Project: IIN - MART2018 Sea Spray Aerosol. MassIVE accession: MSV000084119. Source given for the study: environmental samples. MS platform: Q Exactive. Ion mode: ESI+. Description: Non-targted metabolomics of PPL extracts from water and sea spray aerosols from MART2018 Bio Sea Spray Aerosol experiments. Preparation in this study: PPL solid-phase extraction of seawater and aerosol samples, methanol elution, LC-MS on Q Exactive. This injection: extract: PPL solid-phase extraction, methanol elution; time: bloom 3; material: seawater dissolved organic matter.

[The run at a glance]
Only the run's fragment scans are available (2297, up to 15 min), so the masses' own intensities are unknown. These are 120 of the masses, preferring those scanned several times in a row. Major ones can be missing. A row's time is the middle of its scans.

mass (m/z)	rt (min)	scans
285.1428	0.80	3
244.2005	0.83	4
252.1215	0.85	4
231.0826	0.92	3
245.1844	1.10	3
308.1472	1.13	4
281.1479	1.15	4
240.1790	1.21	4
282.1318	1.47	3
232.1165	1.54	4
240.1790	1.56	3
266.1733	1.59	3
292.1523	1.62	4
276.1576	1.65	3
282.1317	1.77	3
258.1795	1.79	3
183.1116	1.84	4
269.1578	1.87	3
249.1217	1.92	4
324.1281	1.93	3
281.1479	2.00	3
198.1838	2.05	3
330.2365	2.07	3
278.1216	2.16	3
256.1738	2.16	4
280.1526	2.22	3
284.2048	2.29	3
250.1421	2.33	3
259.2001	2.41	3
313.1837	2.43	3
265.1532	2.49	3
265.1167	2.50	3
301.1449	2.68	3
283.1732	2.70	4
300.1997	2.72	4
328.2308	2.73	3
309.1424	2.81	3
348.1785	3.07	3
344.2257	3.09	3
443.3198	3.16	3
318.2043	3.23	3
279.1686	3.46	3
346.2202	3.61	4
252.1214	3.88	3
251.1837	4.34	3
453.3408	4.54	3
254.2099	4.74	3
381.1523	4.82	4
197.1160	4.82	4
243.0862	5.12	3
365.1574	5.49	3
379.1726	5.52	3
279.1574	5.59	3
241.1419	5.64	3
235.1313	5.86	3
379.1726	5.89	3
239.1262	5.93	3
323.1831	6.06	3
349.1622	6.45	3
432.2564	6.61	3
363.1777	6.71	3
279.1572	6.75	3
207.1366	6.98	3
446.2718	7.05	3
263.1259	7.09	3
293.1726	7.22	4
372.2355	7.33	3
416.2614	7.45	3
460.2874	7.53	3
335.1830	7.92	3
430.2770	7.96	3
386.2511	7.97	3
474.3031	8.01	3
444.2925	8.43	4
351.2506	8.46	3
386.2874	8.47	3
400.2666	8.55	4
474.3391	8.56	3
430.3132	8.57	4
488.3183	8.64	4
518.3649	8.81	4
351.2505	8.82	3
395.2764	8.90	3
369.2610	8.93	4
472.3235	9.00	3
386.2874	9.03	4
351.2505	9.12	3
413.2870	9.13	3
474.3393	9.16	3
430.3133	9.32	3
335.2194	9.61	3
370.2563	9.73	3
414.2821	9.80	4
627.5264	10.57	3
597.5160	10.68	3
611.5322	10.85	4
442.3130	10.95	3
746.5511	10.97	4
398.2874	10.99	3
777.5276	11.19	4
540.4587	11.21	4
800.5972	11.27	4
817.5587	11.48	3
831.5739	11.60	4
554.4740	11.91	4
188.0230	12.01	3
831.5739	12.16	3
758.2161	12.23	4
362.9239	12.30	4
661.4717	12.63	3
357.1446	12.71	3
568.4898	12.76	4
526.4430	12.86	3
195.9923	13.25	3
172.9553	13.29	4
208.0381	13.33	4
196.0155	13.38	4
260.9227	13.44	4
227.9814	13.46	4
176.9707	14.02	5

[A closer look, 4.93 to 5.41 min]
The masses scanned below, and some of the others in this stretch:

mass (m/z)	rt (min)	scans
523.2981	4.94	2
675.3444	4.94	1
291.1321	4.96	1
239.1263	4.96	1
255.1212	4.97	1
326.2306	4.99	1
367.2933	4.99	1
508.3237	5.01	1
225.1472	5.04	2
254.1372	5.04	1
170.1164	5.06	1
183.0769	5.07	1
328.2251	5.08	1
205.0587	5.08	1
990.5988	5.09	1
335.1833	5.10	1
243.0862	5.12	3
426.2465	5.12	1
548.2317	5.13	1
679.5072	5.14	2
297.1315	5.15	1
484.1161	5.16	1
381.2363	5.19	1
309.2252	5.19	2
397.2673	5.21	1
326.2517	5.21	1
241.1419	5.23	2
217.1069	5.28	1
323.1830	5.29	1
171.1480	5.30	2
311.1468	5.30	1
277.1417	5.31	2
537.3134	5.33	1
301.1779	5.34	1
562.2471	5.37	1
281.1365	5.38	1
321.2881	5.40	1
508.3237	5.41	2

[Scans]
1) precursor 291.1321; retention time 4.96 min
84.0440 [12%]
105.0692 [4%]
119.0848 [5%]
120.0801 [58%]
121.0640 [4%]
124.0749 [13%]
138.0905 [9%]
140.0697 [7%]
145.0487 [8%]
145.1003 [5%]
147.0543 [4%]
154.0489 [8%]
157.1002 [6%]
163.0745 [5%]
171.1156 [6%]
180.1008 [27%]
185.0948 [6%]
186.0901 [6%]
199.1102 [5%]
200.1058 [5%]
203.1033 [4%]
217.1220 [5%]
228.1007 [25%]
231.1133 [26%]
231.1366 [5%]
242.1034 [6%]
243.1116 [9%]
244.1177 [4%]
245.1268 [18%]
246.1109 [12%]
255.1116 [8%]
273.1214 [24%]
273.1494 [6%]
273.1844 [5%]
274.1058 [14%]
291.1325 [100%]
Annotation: The ion is C15H19N2O4+. Class: Carboxylic acids and derivatives.
Fragment ions:
  84.0440 C4H6NO+
  105.0692 C8H9+
  119.0848 C9H11+
  120.0801 C8H10N+
  121.0640 C8H9O+
  124.0749 C7H10NO+
  138.0905 C8H12NO+
  140.0697 C7H10NO2+
  145.0487 C6H9O4+
  145.1003 C11H13+
  147.0543 C8H7N2O+
  154.0489 C7H8NO3+
  157.1002 C12H13+
  163.0745 C10H11O2+
  171.1156 C13H15+
  180.1008 C10H14NO2+
  185.0948 C13H13O+
  186.0901 C12H12NO+
  199.1102 C14H15O+ (loss of CH4N2O3)
  200.1058 C13H14NO+ (loss of C2H5NO3)
  228.1007 C14H14NO2+ (loss of CH5NO2)
  242.1034 C14H14N2O2+•
  243.1116 C14H15N2O2+ (loss of CH4O2)
  245.1268 C14H17N2O2+ (loss of CH2O2)
  246.1109 C14H16NO3+ (loss of CH3NO)
  255.1116 C15H15N2O2+ (loss of 2 H2O)
  273.1214 C15H17N2O3+ (loss of H2O)
  274.1058 C15H16NO4+ (loss of NH3)
  291.1325 C15H19N2O4+ precursor

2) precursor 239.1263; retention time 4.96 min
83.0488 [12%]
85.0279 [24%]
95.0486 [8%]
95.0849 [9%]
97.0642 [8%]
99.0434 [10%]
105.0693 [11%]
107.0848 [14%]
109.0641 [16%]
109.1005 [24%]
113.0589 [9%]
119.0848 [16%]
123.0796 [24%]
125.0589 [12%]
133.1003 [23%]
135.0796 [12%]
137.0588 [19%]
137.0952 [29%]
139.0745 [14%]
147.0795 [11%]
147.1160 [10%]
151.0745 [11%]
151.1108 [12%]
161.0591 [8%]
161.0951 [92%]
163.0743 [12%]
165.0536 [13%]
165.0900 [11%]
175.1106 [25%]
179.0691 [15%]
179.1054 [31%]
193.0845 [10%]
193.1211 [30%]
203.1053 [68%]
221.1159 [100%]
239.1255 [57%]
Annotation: Likely formula C13H18O4 ([M+H]+, ion C13H19O4+).
Fragment ions:
  83.0488 C5H7O+
  85.0279 C4H5O2+
  95.0486 C6H7O+
  95.0849 C7H11+
  97.0642 C6H9O+
  99.0434 C5H7O2+
  105.0693 C8H9+
  107.0848 C8H11+
  109.0641 C7H9O+
  109.1005 C8H13+
  113.0589 C6H9O2+
  119.0848 C9H11+
  123.0796 C8H11O+
  125.0589 C7H9O2+
  133.1003 C10H13+
  135.0796 C9H11O+
  137.0588 C8H9O2+
  137.0952 C9H13O+
  139.0745 C8H11O2+
  147.0795 C10H11O+ (loss of C3H8O3)
  147.1160 C11H15+ (loss of C2H4O4)
  151.0745 C9H11O2+ (loss of C4H8O2)
  151.1108 C10H15O+ (loss of C3H4O3)
  161.0591 C10H9O2+
  161.0951 C11H13O+ (loss of C2H6O3)
  163.0743 C10H11O2+ (loss of C3H8O2)
  165.0536 C9H9O3+ (loss of C4H10O)
  165.0900 C10H13O2+ (loss of C3H6O2)
  175.1106 C12H15O+ (loss of CH2O2 + H2O)
  179.0691 C10H11O3+ (loss of C3H8O)
  179.1054 C11H15O2+ (loss of C2H4O2)
  193.0845 C11H13O3+ (loss of C2H6O)
  193.1211 C12H17O2+ (loss of CH2O2)
  203.1053 C13H15O2+ (loss of 2 H2O)
  221.1159 C13H17O3+ (loss of H2O)
  239.1255 C13H19O4+ precursor

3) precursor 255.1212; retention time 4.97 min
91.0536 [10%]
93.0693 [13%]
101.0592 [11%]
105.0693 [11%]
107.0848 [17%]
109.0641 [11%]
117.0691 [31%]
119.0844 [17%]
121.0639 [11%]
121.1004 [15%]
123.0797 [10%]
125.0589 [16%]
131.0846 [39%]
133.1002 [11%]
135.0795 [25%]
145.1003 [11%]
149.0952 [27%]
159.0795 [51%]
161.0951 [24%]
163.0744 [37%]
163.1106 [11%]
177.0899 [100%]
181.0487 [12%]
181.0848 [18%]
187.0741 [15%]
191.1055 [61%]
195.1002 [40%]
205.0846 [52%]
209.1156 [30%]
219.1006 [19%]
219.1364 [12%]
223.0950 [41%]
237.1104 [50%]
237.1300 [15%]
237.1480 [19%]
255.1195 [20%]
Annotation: Likely formula C13H18O5 ([M+H]+, ion C13H19O5+).
Fragment ions:
  91.0536 C7H7+
  93.0693 C7H9+
  101.0592 C5H9O2+
  105.0693 C8H9+
  107.0848 C8H11+
  109.0641 C7H9O+
  117.0691 C9H9+
  119.0844 C9H11+
  121.0639 C8H9O+
  121.1004 C9H13+
  123.0797 C8H11O+
  125.0589 C7H9O2+
  131.0846 C10H11+
  133.1002 C10H13+
  135.0795 C9H11O+
  145.1003 C11H13+
  149.0952 C10H13O+
  159.0795 C11H11O+
  161.0951 C11H13O+ (loss of C2H6O4)
  163.0744 C10H11O2+ (loss of C3H8O3)
  163.1106 C11H15O+ (loss of C2H4O4)
  177.0899 C11H13O2+ (loss of C2H6O3)
  181.0487 C9H9O4+ (loss of C4H10O)
  181.0848 C10H13O3+ (loss of C3H6O2)
  187.0741 C12H11O2+
  191.1055 C12H15O2+ (loss of CH2O2 + H2O)
  195.1002 C11H15O3+ (loss of C2H4O2)
  205.0846 C12H13O3+
  209.1156 C12H17O3+ (loss of CH2O2)
  219.1006 C13H15O3+ (loss of 2 H2O)
  223.0950 C12H15O4+ (loss of CH4O)
  237.1104 C13H17O4+ (loss of H2O)
  255.1195 C13H19O5+ precursor

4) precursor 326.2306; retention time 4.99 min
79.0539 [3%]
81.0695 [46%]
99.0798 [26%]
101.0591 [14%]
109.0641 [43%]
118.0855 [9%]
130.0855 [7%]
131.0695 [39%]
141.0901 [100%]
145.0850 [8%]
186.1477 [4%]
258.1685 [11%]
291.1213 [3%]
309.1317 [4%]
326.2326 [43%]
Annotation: The ion is C18H32NO4+.
Fragment ions:
  81.0695 C6H9+
  99.0798 C6H11O+
  101.0591 C5H9O2+
  109.0641 C7H9O+
  118.0855 C5H12NO2+
  130.0855 C6H12NO2+
  131.0695 C6H11O3+
  141.0901 C8H13O2+
  145.0850 C7H13O3+
  186.1477 C10H20NO2+
  258.1685 C13H24NO4+ (loss of C5H8)
  326.2326 C18H32NO4+ precursor

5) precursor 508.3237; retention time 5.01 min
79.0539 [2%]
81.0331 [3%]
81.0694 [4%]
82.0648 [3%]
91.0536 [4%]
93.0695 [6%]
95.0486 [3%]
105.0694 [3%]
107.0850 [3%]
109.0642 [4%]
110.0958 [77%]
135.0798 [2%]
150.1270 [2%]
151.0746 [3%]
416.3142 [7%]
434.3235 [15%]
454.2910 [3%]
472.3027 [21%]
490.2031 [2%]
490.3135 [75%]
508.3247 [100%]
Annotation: The ion is C28H46NO7+.
Fragment ions:
  81.0694 C6H9+
  91.0536 C7H7+
  93.0695 C7H9+
  109.0642 C7H9O+
  110.0958 C7H12N+
  416.3142 C26H42NO3+ (loss of C2H4O4)
  434.3235 C26H44NO4+ (loss of C2H2O3)
  454.2910 C28H40NO4+ (loss of 3 H2O)
  472.3027 C28H42NO5+ (loss of 2 H2O)
  490.3135 C28H44NO6+ (loss of H2O)
  508.3247 C28H46NO7+ precursor

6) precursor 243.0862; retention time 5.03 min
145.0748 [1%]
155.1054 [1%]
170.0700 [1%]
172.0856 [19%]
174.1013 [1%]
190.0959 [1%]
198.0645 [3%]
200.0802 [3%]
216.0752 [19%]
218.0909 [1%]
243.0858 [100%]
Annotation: [M+H]+ of lumichrome (C12H10N4O2); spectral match. Cc1cc2nc3[nH]c(=O)[nH]c(=O)c3nc2cc1C. Belongs to Pteridines and derivatives.
Fragment ions:
  172.0856 C10H10N3+ (loss of C2HNO2)
  198.0645 C11H8N3O+ (loss of CH3NO)
  200.0802 C11H10N3O+ (loss of HNCO)
  216.0752 C11H10N3O2+ (loss of HCN)
  243.0858 C12H11N4O2+ precursor

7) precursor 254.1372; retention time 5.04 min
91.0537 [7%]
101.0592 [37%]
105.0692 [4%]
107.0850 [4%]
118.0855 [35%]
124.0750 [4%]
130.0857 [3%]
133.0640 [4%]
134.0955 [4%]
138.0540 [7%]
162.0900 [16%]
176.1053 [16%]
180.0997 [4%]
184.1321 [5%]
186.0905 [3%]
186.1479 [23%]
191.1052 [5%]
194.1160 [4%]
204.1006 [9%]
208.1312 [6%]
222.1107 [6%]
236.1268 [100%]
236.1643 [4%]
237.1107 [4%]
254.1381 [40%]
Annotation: Likely formula C13H19NO4 ([M+H]+, ion C13H20NO4+).
Fragment ions:
  91.0537 C7H7+
  101.0592 C5H9O2+
  107.0850 C8H11+
  118.0855 C5H12NO2+
  133.0640 C9H9O+
  134.0955 C9H12N+
  138.0540 C7H8NO2+
  162.0900 C10H12NO+ (loss of C3H8O3)
  176.1053 C11H14NO+ (loss of C2H6O3)
  184.1321 C10H18NO2+ (loss of C3H2O2)
  191.1052 C12H15O2+ (loss of CH5NO2)
  194.1160 C11H16NO2+ (loss of C2H4O2)
  204.1006 C12H14NO2+
  208.1312 C12H18NO2+ (loss of CH2O2)
  222.1107 C12H16NO3+ (loss of CH4O)
  236.1268 C13H18NO3+ (loss of H2O)
  237.1107 C13H17O4+ (loss of NH3)
  254.1381 C13H20NO4+ precursor

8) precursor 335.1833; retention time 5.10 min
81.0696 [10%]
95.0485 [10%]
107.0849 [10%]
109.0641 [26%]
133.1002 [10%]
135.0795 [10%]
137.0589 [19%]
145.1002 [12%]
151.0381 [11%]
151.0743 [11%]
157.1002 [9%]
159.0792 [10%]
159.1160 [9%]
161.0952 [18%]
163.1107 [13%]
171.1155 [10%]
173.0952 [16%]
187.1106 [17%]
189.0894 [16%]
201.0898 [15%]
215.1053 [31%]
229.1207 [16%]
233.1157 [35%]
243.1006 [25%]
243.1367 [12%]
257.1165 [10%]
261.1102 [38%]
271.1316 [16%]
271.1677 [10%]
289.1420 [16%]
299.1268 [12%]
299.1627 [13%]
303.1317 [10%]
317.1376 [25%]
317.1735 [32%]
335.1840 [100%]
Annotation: The ion is C19H27O5+.
Fragment ions:
  81.0696 C6H9+
  95.0485 C6H7O+
  107.0849 C8H11+
  109.0641 C7H9O+
  133.1002 C10H13+
  135.0795 C9H11O+
  137.0589 C8H9O2+
  145.1002 C11H13+
  151.0381 C8H7O3+
  151.0743 C9H11O2+
  157.1002 C12H13+
  159.0792 C11H11O+
  159.1160 C12H15+
  161.0952 C11H13O+
  163.1107 C11H15O+
  171.1155 C13H15+
  173.0952 C12H13O+
  187.1106 C13H15O+
  189.0894 C12H13O2+
  201.0898 C13H13O2+
  215.1053 C14H15O2+
  229.1207 C15H17O2+
  233.1157 C14H17O3+
  243.1367 C16H19O2+ (loss of C3H8O3)
  261.1102 C15H17O4+ (loss of C4H10O)
  271.1316 C17H19O3+
  271.1677 C18H23O2+ (loss of CH2O2 + H2O)
  289.1420 C17H21O4+ (loss of C2H6O)
  299.1627 C19H23O3+ (loss of 2 H2O)
  317.1735 C19H25O4+ (loss of H2O)
  335.1840 C19H27O5+ precursor

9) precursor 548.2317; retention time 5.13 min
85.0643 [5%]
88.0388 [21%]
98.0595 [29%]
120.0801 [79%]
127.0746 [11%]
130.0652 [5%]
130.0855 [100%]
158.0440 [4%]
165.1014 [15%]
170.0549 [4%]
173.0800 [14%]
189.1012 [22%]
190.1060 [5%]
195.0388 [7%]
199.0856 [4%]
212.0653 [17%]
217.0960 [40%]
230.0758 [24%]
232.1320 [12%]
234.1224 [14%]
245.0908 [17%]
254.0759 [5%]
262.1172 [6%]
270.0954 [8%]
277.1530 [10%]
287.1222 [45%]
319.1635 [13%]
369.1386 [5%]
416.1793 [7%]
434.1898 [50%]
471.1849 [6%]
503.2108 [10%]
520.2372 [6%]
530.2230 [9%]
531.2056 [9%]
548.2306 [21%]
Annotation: Likely formula C25H33N5O9 ([M+H]+, ion C25H34N5O9+).
Fragment ions:
  85.0643 C5H9O+
  88.0388 C3H6NO2+
  98.0595 C5H8NO+
  120.0801 C8H10N+
  127.0746 C7H11O2+
  130.0652 C9H8N+
  130.0855 C6H12NO2+
  158.0440 C6H8NO4+
  165.1014 C9H13N2O+
  170.0549 C6H8N3O3+
  173.0800 C8H13O4+
  189.1012 C11H13N2O+
  195.0388 C8H7N2O4+
  199.0856 C12H11N2O+
  212.0653 C8H10N3O4+
  217.0960 C12H13N2O2+
  230.0758 C8H12N3O5+
  232.1320 C14H18NO2+
  234.1224 C12H16N3O2+
  245.0908 C13H13N2O3+
  254.0759 C10H12N3O5+
  262.1172 C13H16N3O3+
  270.0954 C12H16NO6+
  277.1530 C15H21N2O3+
  287.1222 C12H19N2O6+
  319.1635 C17H23N2O4+
  369.1386 C15H21N4O7+
  416.1793 C21H26N3O6+
  434.1898 C21H28N3O7+
  471.1849 C23H27N4O7+ (loss of C2H7NO2)
  503.2108 C24H31N4O8+ (loss of CH3NO)
  520.2372 C24H34N5O8+ (loss of CO)
  531.2056 C25H31N4O9+ (loss of NH3)
  548.2306 C25H34N5O9+ precursor

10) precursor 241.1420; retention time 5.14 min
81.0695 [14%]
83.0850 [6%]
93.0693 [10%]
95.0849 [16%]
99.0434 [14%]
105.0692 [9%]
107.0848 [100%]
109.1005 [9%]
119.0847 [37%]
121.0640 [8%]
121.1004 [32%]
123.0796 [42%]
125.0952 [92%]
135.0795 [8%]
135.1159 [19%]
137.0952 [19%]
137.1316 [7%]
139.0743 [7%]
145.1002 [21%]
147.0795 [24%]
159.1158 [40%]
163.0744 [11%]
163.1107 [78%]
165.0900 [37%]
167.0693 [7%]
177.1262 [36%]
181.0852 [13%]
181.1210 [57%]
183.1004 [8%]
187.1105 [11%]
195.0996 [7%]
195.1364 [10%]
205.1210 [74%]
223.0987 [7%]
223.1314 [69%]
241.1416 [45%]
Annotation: Likely formula C13H20O4 ([M+H]+, ion C13H21O4+).
Fragment ions:
  81.0695 C6H9+
  83.0850 C6H11+
  93.0693 C7H9+
  95.0849 C7H11+
  99.0434 C5H7O2+
  105.0692 C8H9+
  107.0848 C8H11+
  109.1005 C8H13+
  119.0847 C9H11+
  121.0640 C8H9O+
  121.1004 C9H13+
  123.0796 C8H11O+
  125.0952 C8H13O+
  135.0795 C9H11O+
  135.1159 C10H15+
  137.0952 C9H13O+
  137.1316 C10H17+
  139.0743 C8H11O2+
  145.1002 C11H13+
  147.0795 C10H11O+
  159.1158 C12H15+
  163.0744 C10H11O2+
  163.1107 C11H15O+ (loss of C2H6O3)
  165.0900 C10H13O2+ (loss of C3H8O2)
  167.0693 C9H11O3+ (loss of C4H10O)
  177.1262 C12H17O+ (loss of CH2O2 + H2O)
  181.0852 C10H13O3+ (loss of C3H8O)
  181.1210 C11H17O2+ (loss of C2H4O2)
  183.1004 C10H15O3+ (loss of C3H6O)
  187.1105 C13H15O+ (loss of 3 H2O)
  195.0996 C11H15O3+ (loss of C2H6O)
  195.1364 C12H19O2+ (loss of CH2O2)
  205.1210 C13H17O2+ (loss of 2 H2O)
  223.1314 C13H19O3+ (loss of H2O)
  241.1416 C13H21O4+ precursor

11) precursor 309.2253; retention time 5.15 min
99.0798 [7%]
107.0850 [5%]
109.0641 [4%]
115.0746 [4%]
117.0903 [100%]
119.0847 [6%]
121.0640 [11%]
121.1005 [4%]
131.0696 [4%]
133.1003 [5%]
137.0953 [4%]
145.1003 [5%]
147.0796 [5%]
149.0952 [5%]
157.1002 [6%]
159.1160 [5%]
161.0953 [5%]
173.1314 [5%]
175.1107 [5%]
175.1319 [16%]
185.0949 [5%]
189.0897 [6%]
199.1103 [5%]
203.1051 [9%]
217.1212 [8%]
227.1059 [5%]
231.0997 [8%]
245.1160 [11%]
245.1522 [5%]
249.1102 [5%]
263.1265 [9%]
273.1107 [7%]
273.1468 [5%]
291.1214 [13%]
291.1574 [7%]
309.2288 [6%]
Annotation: Likely formula C15H32O6 ([M+H]+, ion C15H33O6+).
Fragment ions:
  99.0798 C6H11O+
  107.0850 C8H11+
  109.0641 C7H9O+
  115.0746 C6H11O2+
  117.0903 C6H13O2+
  119.0847 C9H11+
  121.0640 C8H9O+
  121.1005 C9H13+
  131.0696 C6H11O3+
  133.1003 C10H13+
  137.0953 C9H13O+
  145.1003 C11H13+
  147.0796 C10H11O+
  149.0952 C10H13O+
  157.1002 C12H13+
  159.1160 C12H15+
  161.0953 C11H13O+
  175.1319 C9H19O3+

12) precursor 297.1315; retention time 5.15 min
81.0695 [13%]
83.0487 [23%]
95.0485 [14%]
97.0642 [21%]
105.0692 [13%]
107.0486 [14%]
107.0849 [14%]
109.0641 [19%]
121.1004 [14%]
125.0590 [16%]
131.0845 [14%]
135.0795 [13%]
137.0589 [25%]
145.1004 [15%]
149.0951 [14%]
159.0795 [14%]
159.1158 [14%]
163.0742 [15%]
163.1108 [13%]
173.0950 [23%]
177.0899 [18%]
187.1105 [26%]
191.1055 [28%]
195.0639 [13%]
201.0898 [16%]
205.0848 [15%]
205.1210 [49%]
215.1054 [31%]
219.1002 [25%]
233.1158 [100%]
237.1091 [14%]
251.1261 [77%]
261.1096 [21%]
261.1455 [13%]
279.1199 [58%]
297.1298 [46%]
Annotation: Likely formula C15H20O6 ([M+H]+, ion C15H21O6+).
Fragment ions:
  81.0695 C6H9+
  83.0487 C5H7O+
  95.0485 C6H7O+
  97.0642 C6H9O+
  105.0692 C8H9+
  107.0486 C7H7O+
  107.0849 C8H11+
  109.0641 C7H9O+
  121.1004 C9H13+
  125.0590 C7H9O2+
  131.0845 C10H11+
  135.0795 C9H11O+
  137.0589 C8H9O2+
  145.1004 C11H13+
  149.0951 C10H13O+
  159.0795 C11H11O+
  159.1158 C12H15+
  163.0742 C10H11O2+
  163.1108 C11H15O+
  173.0950 C12H13O+
  177.0899 C11H13O2+
  187.1105 C13H15O+
  191.1055 C12H15O2+
  195.0639 C10H11O4+
  201.0898 C13H13O2+
  205.0848 C12H13O3+ (loss of C3H8O3)
  205.1210 C13H17O2+ (loss of C2H4O4)
  215.1054 C14H15O2+
  219.1002 C13H15O3+ (loss of C2H6O3)
  233.1158 C14H17O3+ (loss of CH2O2 + H2O)
  251.1261 C14H19O4+ (loss of CH2O2)
  261.1096 C15H17O4+ (loss of 2 H2O)
  279.1199 C15H19O5+ (loss of H2O)
  297.1298 C15H21O6+ precursor

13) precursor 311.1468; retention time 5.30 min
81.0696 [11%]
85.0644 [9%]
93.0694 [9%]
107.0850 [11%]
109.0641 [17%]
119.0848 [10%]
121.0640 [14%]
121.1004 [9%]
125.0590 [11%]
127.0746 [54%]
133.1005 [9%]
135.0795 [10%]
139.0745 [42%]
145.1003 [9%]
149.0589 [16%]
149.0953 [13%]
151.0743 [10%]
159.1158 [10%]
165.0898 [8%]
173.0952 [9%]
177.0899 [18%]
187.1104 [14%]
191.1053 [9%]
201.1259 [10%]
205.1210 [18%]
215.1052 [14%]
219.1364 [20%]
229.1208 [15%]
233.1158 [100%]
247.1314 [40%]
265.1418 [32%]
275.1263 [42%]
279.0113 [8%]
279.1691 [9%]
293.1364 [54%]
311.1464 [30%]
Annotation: Likely formula C16H22O6 ([M+H]+, ion C16H23O6+).
Fragment ions:
  81.0696 C6H9+
  85.0644 C5H9O+
  93.0694 C7H9+
  107.0850 C8H11+
  109.0641 C7H9O+
  119.0848 C9H11+
  121.0640 C8H9O+
  121.1004 C9H13+
  125.0590 C7H9O2+
  127.0746 C7H11O2+
  133.1005 C10H13+
  135.0795 C9H11O+
  139.0745 C8H11O2+
  145.1003 C11H13+
  149.0589 C9H9O2+
  149.0953 C10H13O+
  151.0743 C9H11O2+
  159.1158 C12H15+
  165.0898 C10H13O2+
  173.0952 C12H13O+
  177.0899 C11H13O2+
  187.1104 C13H15O+
  191.1053 C12H15O2+
  201.1259 C14H17O+
  205.1210 C13H17O2+
  215.1052 C14H15O2+
  219.1364 C14H19O2+ (loss of C2H4O4)
  229.1208 C15H17O2+
  233.1158 C14H17O3+ (loss of C2H6O3)
  247.1314 C15H19O3+ (loss of CH2O2 + H2O)
  265.1418 C15H21O4+ (loss of CH2O2)
  275.1263 C16H19O4+ (loss of 2 H2O)
  293.1364 C16H21O5+ (loss of H2O)
  311.1464 C16H23O6+ precursor

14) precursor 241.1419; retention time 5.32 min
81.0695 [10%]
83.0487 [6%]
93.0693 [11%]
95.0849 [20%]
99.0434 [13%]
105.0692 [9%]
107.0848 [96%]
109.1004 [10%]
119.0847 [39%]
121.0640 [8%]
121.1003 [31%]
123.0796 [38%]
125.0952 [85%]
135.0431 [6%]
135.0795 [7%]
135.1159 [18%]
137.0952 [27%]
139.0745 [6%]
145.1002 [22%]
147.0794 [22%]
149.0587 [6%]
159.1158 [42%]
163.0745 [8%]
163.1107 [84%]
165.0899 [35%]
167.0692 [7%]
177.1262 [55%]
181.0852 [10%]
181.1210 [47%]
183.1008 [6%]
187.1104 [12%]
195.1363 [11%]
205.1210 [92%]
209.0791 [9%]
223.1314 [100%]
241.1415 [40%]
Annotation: Likely formula C13H20O4 ([M+H]+, ion C13H21O4+).
Fragment ions:
  81.0695 C6H9+
  83.0487 C5H7O+
  93.0693 C7H9+
  95.0849 C7H11+
  99.0434 C5H7O2+
  105.0692 C8H9+
  107.0848 C8H11+
  109.1004 C8H13+
  119.0847 C9H11+
  121.0640 C8H9O+
  121.1003 C9H13+
  123.0796 C8H11O+
  125.0952 C8H13O+
  135.0795 C9H11O+
  135.1159 C10H15+
  137.0952 C9H13O+
  139.0745 C8H11O2+
  145.1002 C11H13+
  147.0794 C10H11O+
  159.1158 C12H15+
  163.0745 C10H11O2+
  163.1107 C11H15O+ (loss of C2H6O3)
  165.0899 C10H13O2+ (loss of C3H8O2)
  167.0692 C9H11O3+ (loss of C4H10O)
  177.1262 C12H17O+ (loss of CH2O2 + H2O)
  181.0852 C10H13O3+ (loss of C3H8O)
  181.1210 C11H17O2+ (loss of C2H4O2)
  183.1008 C10H15O3+ (loss of C3H6O)
  187.1104 C13H15O+ (loss of 3 H2O)
  195.1363 C12H19O2+ (loss of CH2O2)
  205.1210 C13H17O2+ (loss of 2 H2O)
  223.1314 C13H19O3+ (loss of H2O)
  241.1415 C13H21O4+ precursor

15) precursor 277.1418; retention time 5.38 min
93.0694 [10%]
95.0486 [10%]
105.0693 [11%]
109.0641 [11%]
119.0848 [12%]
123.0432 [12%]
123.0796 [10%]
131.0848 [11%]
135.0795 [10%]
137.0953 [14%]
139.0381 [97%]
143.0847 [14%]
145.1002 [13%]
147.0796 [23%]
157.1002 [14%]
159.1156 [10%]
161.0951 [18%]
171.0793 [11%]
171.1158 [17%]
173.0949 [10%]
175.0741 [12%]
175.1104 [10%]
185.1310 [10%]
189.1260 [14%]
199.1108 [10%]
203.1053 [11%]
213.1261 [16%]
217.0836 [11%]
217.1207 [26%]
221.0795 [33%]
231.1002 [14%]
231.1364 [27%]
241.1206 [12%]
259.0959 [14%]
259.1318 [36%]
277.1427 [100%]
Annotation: The ion is C16H21O4+.
Fragment ions:
  93.0694 C7H9+
  95.0486 C6H7O+
  105.0693 C8H9+
  109.0641 C7H9O+
  119.0848 C9H11+
  123.0432 C7H7O2+
  123.0796 C8H11O+
  131.0848 C10H11+
  135.0795 C9H11O+
  137.0953 C9H13O+
  139.0381 C7H7O3+
  143.0847 C11H11+
  145.1002 C11H13+
  147.0796 C10H11O+
  157.1002 C12H13+
  159.1156 C12H15+
  161.0951 C11H13O+
  171.0793 C12H11O+
  171.1158 C13H15+
  173.0949 C12H13O+
  175.0741 C11H11O2+
  175.1104 C12H15O+
  185.1310 C14H17+ (loss of C2H4O4)
  189.1260 C13H17O+ (loss of C3H4O3)
  199.1108 C14H15O+ (loss of C2H6O3)
  203.1053 C13H15O2+ (loss of C3H6O2)
  213.1261 C15H17O+ (loss of CH2O2 + H2O)
  217.0836 C13H13O3+ (loss of C3H8O)
  217.1207 C14H17O2+ (loss of C2H4O2)
  221.0795 C12H13O4+ (loss of C4H8)
  231.1002 C14H15O3+ (loss of C2H6O)
  231.1364 C15H19O2+ (loss of CH2O2)
  241.1206 C16H17O2+ (loss of 2 H2O)
  259.1318 C16H19O3+ (loss of H2O)
  277.1427 C16H21O4+ precursor

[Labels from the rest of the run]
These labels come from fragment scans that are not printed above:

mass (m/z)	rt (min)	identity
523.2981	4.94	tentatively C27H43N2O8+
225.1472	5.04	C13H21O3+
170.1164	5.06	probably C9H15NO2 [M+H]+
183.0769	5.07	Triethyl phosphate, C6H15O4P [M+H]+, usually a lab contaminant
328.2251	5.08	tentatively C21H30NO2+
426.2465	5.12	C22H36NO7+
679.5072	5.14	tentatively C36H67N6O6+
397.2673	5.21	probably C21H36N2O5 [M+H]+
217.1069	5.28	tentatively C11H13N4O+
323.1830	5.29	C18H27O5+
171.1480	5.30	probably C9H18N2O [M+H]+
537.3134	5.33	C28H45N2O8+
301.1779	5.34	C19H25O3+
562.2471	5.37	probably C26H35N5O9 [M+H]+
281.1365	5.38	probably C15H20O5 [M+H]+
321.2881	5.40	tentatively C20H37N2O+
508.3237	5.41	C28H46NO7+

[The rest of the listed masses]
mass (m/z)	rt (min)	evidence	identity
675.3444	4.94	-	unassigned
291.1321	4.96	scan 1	C15H19N2O4+
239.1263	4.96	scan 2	probably C13H18O4 [M+H]+
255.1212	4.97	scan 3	probably C13H18O5 [M+H]+
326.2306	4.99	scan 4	C18H32NO4+
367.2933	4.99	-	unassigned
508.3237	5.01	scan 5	C28H46NO7+
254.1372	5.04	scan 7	probably C13H19NO4 [M+H]+
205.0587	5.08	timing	probably [M+Na]+ of the molecule that gives 183.0769 (Triethyl phosphate), usually a lab contaminant
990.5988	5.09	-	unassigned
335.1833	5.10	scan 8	C19H27O5+
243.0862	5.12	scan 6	putatively lumichrome, C12H10N4O2 [M+H]+
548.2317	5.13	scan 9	probably C25H33N5O9 [M+H]+
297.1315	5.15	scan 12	probably C15H20O6 [M+H]+
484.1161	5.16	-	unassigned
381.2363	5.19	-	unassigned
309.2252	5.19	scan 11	probably C15H32O6 [M+H]+
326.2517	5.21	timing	probably [M+NH4]+ of the molecule that gives 309.2252 (C15H32O6)
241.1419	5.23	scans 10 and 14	probably C13H20O4 [M+H]+
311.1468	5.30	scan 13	probably C16H22O6 [M+H]+
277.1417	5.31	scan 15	C16H21O4+

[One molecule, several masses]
- At 5.07 min, 2 masses probably come from one molecule, Triethyl phosphate (C6H15O4P), usually a lab contaminant: 183.0769 [M+H]+ and 205.0587 [M+Na]+.
- At 5.19 min, 2 masses probably come from one molecule, C15H32O6: 309.2252 [M+H]+ and 326.2517 [M+NH4]+.